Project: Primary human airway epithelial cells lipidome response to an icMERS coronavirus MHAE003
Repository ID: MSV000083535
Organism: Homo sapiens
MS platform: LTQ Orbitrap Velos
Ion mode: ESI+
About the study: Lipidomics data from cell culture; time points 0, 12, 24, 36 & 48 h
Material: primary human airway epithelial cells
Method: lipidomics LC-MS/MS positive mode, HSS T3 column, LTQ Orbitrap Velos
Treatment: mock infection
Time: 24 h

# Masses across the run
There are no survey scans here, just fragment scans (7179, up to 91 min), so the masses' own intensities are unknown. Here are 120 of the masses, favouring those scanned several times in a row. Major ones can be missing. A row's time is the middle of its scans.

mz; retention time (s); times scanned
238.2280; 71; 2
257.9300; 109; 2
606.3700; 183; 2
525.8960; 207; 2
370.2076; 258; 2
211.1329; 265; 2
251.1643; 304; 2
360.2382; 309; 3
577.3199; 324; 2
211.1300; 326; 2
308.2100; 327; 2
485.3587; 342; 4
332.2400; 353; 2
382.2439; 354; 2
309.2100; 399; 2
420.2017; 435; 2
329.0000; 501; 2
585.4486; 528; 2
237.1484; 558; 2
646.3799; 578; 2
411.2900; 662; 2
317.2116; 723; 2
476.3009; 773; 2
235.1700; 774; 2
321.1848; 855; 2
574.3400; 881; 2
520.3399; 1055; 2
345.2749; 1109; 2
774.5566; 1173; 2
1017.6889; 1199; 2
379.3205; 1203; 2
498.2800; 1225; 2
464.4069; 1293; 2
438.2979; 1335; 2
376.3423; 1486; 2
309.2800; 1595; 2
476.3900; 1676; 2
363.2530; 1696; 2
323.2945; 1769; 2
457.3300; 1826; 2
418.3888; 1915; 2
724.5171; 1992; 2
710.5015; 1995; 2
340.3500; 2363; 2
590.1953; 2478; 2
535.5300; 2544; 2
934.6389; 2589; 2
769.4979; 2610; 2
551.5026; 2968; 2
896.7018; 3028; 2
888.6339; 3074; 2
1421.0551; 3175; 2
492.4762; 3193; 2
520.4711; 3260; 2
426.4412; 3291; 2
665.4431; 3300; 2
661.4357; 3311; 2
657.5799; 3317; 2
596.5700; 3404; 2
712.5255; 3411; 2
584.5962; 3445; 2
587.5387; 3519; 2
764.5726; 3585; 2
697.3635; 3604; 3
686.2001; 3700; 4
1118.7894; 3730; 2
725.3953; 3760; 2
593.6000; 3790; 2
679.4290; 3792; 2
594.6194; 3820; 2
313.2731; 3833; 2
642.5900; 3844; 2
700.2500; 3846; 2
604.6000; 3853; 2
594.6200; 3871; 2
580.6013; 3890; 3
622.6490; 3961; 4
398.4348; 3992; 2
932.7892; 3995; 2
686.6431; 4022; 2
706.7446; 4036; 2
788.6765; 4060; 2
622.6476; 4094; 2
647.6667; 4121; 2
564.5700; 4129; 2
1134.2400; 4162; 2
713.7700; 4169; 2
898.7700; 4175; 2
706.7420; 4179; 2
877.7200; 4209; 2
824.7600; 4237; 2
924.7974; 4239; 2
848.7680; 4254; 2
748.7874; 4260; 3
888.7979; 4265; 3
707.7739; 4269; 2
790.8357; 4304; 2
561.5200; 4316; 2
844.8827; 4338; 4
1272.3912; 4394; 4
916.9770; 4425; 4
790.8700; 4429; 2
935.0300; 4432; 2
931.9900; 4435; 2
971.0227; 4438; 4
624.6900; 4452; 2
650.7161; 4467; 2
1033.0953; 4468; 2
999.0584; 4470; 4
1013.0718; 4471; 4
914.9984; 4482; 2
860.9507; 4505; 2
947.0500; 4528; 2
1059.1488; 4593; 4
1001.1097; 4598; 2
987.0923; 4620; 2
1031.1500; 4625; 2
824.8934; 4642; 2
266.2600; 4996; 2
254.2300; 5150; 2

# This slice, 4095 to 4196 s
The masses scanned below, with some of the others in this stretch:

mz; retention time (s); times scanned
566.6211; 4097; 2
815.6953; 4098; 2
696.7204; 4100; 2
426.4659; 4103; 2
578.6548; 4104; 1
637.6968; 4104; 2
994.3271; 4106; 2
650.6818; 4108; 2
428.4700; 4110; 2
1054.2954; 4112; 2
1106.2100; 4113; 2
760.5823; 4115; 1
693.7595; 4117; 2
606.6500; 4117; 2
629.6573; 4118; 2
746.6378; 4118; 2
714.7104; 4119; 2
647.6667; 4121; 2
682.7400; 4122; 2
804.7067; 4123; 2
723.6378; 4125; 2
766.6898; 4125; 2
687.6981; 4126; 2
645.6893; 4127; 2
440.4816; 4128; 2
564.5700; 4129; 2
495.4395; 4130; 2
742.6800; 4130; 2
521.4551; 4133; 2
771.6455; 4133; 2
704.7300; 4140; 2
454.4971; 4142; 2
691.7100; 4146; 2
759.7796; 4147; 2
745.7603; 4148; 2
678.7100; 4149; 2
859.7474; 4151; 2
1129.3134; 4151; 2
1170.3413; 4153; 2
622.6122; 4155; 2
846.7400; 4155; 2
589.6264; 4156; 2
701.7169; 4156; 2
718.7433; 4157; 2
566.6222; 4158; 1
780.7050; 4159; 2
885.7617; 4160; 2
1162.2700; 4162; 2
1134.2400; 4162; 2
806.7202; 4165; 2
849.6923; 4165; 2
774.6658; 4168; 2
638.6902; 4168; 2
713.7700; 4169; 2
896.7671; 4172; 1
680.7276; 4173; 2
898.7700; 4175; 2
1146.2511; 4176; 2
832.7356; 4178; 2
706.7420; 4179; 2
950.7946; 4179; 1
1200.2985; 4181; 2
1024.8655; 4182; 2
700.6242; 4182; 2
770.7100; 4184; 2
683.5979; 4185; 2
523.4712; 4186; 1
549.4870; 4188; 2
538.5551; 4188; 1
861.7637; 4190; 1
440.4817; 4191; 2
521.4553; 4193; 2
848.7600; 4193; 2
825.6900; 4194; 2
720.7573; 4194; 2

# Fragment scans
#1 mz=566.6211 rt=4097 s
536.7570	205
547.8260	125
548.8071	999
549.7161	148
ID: Likely inorganic or metal-containing ion. A better scan would help confirm this.

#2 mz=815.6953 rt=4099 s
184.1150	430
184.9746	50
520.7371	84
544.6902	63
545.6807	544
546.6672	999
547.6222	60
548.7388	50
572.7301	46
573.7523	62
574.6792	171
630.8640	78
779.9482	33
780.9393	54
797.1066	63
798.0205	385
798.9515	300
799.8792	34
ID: Ion formula C47H96N2O6P+; adduct and structure open. A better scan would help confirm this.

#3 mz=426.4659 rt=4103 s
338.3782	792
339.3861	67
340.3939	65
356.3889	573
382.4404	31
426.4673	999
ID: Ion formula C28H60NO+; adduct and structure open. Likely class: Organonitrogen compounds.
Peak assignments:
- 426.4673 precursor
- 356.3889 C23H50NO+
- 340.3939 C23H50N+
- 338.3782 C23H48N+

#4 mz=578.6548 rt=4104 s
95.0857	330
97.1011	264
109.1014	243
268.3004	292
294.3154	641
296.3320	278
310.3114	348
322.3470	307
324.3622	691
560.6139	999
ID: Fragments with one fitting formula: 109.1014 C8H13+, 97.1011 C7H13+, 95.0857 C7H11+. No formula scored well. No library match.

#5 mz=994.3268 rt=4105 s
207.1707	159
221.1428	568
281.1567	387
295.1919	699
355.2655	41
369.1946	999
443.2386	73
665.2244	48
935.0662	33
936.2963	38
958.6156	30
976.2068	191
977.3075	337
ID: Likely siloxane background ion. A better scan would help confirm this.

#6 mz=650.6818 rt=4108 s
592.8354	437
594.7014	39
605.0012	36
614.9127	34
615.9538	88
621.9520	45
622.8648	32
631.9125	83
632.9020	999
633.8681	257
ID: Tentative composition C43H88NO2+. A better scan would help confirm this.

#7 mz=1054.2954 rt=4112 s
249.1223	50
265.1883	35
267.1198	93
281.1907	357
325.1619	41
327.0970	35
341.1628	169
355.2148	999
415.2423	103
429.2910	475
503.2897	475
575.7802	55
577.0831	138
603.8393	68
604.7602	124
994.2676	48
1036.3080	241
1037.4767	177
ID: Likely siloxane background ion. A better scan would help confirm this.

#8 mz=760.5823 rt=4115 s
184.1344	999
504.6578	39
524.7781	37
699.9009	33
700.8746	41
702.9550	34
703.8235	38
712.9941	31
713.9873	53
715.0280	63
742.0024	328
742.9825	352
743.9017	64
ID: A weak lead: PC 34:1, C42H82NO8P, [M+H]+.
Peak assignments:
- 184.1344 C10H18NO2+

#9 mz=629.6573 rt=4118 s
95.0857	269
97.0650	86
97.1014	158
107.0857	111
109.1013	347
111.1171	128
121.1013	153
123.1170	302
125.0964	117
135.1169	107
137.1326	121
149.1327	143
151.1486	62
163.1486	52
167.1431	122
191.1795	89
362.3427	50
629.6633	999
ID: Tentative composition C44H85O+.
Peak assignments:
- 629.6633 precursor
- 191.1795 C14H23+
- 167.1431 C11H19O+
- 163.1486 C12H19+
- 151.1486 C11H19+
- 149.1327 C11H17+
- 137.1326 C10H17+
- 135.1169 C10H15+
- 125.0964 C8H13O+
- 123.1170 C9H15+
- 121.1013 C9H13+
- 111.1171 C8H15+
- 109.1013 C8H13+
- 107.0857 C8H11+
- 97.1014 C7H13+
- 97.0650 C6H9O+
- 95.0857 C7H11+

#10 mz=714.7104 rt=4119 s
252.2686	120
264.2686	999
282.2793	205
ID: Ion formula C48H92NO2+; adduct and structure open. Likely class: Sphingolipids.
Peak assignments:
- 282.2793 C18H36NO+
- 264.2686 C18H34N+
- 252.2686 C17H34N+

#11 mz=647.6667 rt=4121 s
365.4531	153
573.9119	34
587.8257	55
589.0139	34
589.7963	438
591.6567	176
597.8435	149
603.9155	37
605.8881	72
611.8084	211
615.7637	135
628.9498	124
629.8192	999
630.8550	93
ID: Tentative composition C44H87O2+. A better scan would help confirm this.

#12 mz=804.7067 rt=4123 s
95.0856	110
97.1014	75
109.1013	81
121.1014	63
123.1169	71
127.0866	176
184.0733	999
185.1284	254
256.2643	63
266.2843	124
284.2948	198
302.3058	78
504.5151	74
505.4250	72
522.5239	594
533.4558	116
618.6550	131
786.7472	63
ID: Fragments with one fitting formula: 123.1169 C9H15+, 121.1014 C9H13+, 109.1013 C8H13+, 97.1014 C7H13+, 95.0856 C7H11+. No formula scored well. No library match.

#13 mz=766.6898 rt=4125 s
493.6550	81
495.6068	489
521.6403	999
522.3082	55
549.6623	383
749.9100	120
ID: Tentative composition C47H92NO6+.

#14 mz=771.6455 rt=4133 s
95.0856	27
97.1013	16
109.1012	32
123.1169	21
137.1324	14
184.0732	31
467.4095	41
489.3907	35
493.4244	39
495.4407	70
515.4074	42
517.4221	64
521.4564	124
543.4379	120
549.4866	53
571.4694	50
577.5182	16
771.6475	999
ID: Tentative composition C47H88NaO6+.
Peak assignments:
- 771.6475 precursor
- 571.4694 C35H64NaO4+
- 543.4379 C33H60NaO4+
- 515.4074 C31H56NaO4+
- 137.1324 C10H17+
- 123.1169 C9H15+
- 109.1012 C8H13+
- 97.1013 C7H13+
- 95.0856 C7H11+

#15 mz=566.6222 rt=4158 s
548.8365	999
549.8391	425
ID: Likely inorganic or metal-containing ion. A better scan would help confirm this.

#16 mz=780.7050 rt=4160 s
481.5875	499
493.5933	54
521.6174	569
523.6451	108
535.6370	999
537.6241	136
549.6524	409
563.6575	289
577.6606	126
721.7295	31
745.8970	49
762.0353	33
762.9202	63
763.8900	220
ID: Ion formula C48H94NO6+; adduct and structure open. A better scan would help confirm this.

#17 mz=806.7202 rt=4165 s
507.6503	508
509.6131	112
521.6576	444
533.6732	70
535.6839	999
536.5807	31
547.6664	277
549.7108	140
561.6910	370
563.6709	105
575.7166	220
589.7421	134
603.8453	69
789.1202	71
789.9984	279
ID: Ion formula C50H96NO6+; adduct and structure open. A better scan would help confirm this.

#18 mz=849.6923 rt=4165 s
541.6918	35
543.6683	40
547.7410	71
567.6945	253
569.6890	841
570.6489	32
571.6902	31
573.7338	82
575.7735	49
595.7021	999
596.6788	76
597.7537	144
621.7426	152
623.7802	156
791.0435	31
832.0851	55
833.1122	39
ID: Tentative composition C53H94NaO6+. A better scan would help confirm this.

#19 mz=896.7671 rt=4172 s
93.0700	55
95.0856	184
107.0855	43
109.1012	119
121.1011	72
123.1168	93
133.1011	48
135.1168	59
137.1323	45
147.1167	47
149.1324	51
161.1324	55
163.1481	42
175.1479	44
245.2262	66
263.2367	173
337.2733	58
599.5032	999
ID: Level 3: TG 54:6 | C57H98O6 | [M+NH4]+.
Peak assignments:
- 599.5032 C39H67O4+
- 337.2733 C21H37O3+
- 263.2367 C18H31O+
- 245.2262 C18H29+
- 175.1479 C13H19+
- 163.1481 C12H19+
- 161.1324 C12H17+
- 149.1324 C11H17+
- 147.1167 C11H15+
- 137.1323 C10H17+
- 135.1168 C10H15+
- 133.1011 C10H13+
- 123.1168 C9H15+
- 121.1011 C9H13+
- 109.1012 C8H13+
- 107.0855 C8H11+
- 95.0856 C7H11+
- 93.0700 C7H9+

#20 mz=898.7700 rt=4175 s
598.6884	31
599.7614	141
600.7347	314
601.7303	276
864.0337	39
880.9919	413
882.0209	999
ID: Tentative composition C57H102NO6+. What was isolated is the M+2 isotope of that ion.

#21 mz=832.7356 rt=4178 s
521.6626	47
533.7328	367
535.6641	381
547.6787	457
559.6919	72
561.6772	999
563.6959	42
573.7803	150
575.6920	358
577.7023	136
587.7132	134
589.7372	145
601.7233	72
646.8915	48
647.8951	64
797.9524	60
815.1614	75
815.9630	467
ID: Ion formula C52H98NO6+; adduct and structure open. A better scan would help confirm this.

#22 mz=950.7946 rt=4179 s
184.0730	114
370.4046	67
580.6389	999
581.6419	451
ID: Tentative composition C57H108NO9+. A better scan would help confirm this.
Peak assignments:
- 580.6389 C39H82NO+
- 370.4046 C24H52NO+

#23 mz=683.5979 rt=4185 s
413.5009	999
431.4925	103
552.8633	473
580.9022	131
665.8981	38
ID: Tentative composition C42H83O4S+. A better scan would help confirm this. Much of the strong signal is not assigned to this ion.

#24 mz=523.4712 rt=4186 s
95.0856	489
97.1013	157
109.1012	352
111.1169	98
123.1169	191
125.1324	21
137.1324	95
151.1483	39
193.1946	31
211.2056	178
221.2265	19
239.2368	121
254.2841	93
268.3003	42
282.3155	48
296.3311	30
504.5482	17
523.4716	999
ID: Tentative composition C33H63O4+.
Peak assignments:
- 523.4716 precursor
- 239.2368 C16H31O+
- 211.2056 C14H27O+
- 193.1946 C14H25+
- 151.1483 C11H19+
- 137.1324 C10H17+
- 125.1324 C9H17+
- 123.1169 C9H15+
- 111.1169 C8H15+
- 109.1012 C8H13+
- 97.1013 C7H13+
- 95.0856 C7H11+

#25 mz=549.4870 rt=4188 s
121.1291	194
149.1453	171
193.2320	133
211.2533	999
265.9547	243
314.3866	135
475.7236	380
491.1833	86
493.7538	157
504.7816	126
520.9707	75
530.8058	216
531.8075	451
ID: Ion formula C35H65O4+; adduct and structure open. A better scan would help confirm this.

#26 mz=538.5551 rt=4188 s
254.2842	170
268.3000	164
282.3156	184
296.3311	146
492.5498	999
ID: C35H72NO2+; most likely C35H71NO2 as [M+H]+. No structure assigned. Likely class: Carboxylic acids and derivatives.
Ranked candidates for C35H71NO2 [M+H]+:
- 0.05 CCCCCCCCCCCCCCCCCC(NCCCCCCCCCCCCCCCC)C(=O)O (in silico)
- 0.04 CCCCCCCCCCCCCCCCCCNC(CCCCCCCCCCCCCCC)C(=O)O (in silico)
- 0.03 CCCCCCCCCCCCCCCCCCC(NCCCCCCCCCCCCCCC)C(=O)O (in silico)
- 0.88 other
Peak assignments:
- 492.5498 C34H70N+
- 296.3311 C20H42N+
- 282.3156 C19H40N+
- 268.3000 C18H38N+
- 254.2842 C17H36N+

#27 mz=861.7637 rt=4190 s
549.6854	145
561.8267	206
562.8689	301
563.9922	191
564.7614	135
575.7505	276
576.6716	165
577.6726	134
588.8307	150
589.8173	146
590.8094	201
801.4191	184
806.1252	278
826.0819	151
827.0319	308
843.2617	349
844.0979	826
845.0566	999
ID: Tentative composition C53H101N2O6+. Another ion of the same compound would help confirm this.

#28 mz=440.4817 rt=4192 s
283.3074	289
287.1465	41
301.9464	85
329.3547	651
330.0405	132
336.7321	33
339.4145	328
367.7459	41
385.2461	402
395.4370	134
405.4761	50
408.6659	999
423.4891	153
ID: Ion formula C29H62NO+; adduct and structure open. A better scan would help confirm this. Much of the strong signal is not assigned to this ion.

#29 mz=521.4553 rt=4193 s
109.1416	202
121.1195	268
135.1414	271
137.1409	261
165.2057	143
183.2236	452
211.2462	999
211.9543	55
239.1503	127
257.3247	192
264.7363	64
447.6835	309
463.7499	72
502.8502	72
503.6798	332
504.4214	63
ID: Ion formula C33H61O4+; adduct and structure open. A better scan would help confirm this.

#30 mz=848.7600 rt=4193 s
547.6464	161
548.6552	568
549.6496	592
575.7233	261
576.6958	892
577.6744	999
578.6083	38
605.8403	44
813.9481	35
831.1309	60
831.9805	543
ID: Tentative composition C53H100NO6+. What was isolated is the M+2 isotope of that ion.

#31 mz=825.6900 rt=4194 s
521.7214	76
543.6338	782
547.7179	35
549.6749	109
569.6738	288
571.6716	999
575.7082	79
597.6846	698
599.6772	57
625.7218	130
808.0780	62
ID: Tentative composition C51H94NaO6+. A better scan would help confirm this.

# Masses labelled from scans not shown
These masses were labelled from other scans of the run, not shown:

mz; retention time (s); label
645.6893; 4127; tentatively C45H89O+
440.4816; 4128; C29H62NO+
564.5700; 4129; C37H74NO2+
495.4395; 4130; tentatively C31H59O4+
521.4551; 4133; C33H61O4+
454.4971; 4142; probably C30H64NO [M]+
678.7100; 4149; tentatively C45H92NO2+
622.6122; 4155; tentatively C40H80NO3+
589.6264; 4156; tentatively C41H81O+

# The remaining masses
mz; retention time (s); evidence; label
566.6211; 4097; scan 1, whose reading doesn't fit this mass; unassigned
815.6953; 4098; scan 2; probably C47H96N2O6P+
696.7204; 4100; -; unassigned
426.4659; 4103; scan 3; C28H60NO+
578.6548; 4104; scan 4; unassigned
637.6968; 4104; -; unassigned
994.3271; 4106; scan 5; probably a siloxane background ion
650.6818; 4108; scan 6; tentatively C43H88NO2+
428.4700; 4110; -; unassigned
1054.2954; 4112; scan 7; probably a siloxane background ion
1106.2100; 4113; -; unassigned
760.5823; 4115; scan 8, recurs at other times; tentatively PC 34:1, C42H82NO8P [M+H]+ (perhaps background, or a peak's tail)
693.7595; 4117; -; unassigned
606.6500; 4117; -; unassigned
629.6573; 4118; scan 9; tentatively C44H85O+
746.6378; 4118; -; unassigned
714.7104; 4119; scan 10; C48H92NO2+
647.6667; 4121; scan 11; tentatively C44H87O2+
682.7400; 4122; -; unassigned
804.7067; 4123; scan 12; unassigned
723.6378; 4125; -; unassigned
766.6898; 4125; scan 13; tentatively C47H92NO6+
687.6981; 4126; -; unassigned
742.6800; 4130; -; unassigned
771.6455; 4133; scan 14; tentatively C47H88NaO6+
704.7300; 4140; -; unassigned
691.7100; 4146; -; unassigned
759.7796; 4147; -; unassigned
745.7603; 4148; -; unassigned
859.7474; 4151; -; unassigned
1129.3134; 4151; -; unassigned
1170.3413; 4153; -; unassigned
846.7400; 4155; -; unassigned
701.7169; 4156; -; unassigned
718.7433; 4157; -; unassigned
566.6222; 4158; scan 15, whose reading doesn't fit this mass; unassigned
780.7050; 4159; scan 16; probably C48H94NO6+
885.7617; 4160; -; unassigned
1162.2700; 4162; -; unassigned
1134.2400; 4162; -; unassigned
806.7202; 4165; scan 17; probably C50H96NO6+
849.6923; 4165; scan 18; tentatively C53H94NaO6+
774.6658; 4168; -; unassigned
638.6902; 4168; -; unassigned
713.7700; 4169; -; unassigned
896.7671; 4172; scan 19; TG 54:6, C57H98O6 [M+NH4]+
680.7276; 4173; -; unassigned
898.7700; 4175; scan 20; perhaps an isotope peak of C57H102NO6+
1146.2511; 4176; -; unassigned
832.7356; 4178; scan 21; probably C52H98NO6+
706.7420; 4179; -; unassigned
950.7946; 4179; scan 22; tentatively C57H108NO9+
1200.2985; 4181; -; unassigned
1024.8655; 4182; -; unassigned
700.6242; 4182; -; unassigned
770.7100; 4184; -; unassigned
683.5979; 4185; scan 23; tentatively C42H83O4S+ (the spectrum may be mixed)
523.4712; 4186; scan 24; tentatively C33H63O4+
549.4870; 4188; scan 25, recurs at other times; probably C35H65O4+ (perhaps background, or a peak's tail)
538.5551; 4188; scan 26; probably C35H71NO2 [M+H]+
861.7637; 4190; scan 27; tentatively C53H101N2O6+
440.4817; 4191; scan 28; probably C29H62NO+ (the spectrum may be mixed)
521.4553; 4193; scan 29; probably C33H61O4+
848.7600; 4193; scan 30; perhaps an isotope peak of C53H100NO6+
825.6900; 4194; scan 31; tentatively C51H94NaO6+
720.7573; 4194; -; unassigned